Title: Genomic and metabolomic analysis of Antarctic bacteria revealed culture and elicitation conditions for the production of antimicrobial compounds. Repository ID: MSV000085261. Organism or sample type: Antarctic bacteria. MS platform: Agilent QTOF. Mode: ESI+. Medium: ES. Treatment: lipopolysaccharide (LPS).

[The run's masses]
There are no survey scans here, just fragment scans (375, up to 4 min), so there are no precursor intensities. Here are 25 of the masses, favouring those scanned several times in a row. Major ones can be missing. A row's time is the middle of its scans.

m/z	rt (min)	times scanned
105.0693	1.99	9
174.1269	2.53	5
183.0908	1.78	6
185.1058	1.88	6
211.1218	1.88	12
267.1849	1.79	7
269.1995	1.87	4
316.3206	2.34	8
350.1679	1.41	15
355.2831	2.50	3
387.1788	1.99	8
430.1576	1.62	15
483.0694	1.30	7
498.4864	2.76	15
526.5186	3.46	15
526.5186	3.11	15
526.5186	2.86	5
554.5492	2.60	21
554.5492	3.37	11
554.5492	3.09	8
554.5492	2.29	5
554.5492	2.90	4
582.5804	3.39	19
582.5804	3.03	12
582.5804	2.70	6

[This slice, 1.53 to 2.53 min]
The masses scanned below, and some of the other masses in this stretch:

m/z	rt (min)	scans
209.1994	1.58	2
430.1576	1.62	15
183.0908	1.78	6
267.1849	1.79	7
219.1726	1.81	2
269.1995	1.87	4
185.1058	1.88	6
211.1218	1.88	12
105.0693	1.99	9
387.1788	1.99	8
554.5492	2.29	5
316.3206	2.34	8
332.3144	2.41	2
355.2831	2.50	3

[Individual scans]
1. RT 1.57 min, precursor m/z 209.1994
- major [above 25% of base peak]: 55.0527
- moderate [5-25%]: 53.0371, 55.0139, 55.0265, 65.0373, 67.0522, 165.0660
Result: The ion is C13H25N2+. (p = 0.98).
Possible structures for C13H24N2 [M+H]+ (probability):
N,N'-dicyclohexylmethanimidamide, C(=NC1CCCCC1)NC1CCCCC1 (0.12)
not listed (0.88)
Fragment ions:
m/z 65.0373 C5H5+ (C8H20N2 lost)
m/z 55.0527 C4H7+ (C9H18N2 lost)
m/z 53.0371 C4H5+ (C9H20N2 lost)

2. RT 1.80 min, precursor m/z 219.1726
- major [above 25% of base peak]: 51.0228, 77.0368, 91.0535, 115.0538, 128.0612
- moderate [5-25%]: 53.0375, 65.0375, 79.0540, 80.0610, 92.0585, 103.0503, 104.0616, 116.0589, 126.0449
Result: The ion is C15H23O+. (p = 0.99).
Fragment ions:
m/z 115.0538 C9H7+
m/z 91.0535 C7H7+ (C8H16O lost)
m/z 79.0540 C6H7+ (C9H16O lost)
m/z 77.0368 C6H5+ (C9H18O lost)
m/z 65.0375 C5H5+ (C10H18O lost)
m/z 53.0375 C4H5+ (C11H18O lost)
m/z 51.0228 C4H3+ (C11H20O lost)

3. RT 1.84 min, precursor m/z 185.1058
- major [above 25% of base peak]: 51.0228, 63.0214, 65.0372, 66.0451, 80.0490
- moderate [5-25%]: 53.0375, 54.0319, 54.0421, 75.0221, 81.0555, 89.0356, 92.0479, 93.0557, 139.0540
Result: C12H13N2+; most likely C12H12N2 as [M+H]+. No structure assigned. (p = 0.98).
Fragment ions:
m/z 139.0540 C11H7+ (CH6N2 lost)
m/z 92.0479 C6H6N+ (C6H7N lost)
m/z 80.0490 C5H6N+ (C7H7N lost)
m/z 65.0372 C5H5+ (C7H8N2 lost)
m/z 63.0214 C5H3+ (C7H10N2 lost)
m/z 53.0375 C4H5+ (C8H8N2 lost)
m/z 51.0228 C4H3+ (C8H10N2 lost)

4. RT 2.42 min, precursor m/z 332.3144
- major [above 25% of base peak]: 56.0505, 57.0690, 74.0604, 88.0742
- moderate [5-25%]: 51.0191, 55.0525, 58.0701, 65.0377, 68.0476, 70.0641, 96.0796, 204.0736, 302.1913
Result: The ion is C19H42NO3+. (p = 0.96). Likely class: Organonitrogen compounds.
Possible structures for C19H41NO3 [M+H]+ (probability):
CCCCCCCCCCCCCCC[N+]([O-])(CCO)CCO (in silico) (0.13)
2-[3-dodecoxypropyl(2-hydroxyethyl)amino]ethanol, CCCCCCCCCCCCOCCCN(CCO)CCO (0.04)
CCCCCCCCCCCCCCOCN(CCO)CCO (in silico) (0.03)
not listed (0.80)
Fragment ions:
m/z 96.0796 C6H10N+
m/z 88.0742 C4H10NO+
m/z 74.0604 C3H8NO+
m/z 70.0641 C4H8N+
m/z 68.0476 C4H6N+
m/z 65.0377 C5H5+
m/z 57.0690 C4H9+
m/z 56.0505 C3H6N+
m/z 55.0525 C4H7+

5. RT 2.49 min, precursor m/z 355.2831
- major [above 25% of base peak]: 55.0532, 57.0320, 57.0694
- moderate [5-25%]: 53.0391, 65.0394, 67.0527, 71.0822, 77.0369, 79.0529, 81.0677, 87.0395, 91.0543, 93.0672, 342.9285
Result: The ion is C21H39O4+. (p = 1.00).
Fragment ions:
m/z 91.0543 C7H7+
m/z 79.0529 C6H7+
m/z 77.0369 C6H5+
m/z 67.0527 C5H7+
m/z 65.0394 C5H5+
m/z 57.0694 C4H9+
m/z 57.0320 C3H5O+
m/z 55.0532 C4H7+
m/z 53.0391 C4H5+

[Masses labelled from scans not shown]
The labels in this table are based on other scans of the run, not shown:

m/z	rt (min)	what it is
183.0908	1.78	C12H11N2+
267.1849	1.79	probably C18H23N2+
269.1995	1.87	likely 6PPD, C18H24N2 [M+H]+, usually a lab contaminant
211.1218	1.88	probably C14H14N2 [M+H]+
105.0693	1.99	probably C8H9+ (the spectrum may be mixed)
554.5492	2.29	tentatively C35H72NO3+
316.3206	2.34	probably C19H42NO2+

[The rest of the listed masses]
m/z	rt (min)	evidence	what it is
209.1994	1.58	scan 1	C13H25N2+
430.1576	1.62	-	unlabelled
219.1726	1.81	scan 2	C15H23O+
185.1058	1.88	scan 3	probably C12H12N2 [M+H]+
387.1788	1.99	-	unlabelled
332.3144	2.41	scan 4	C19H42NO3+
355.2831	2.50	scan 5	C21H39O4+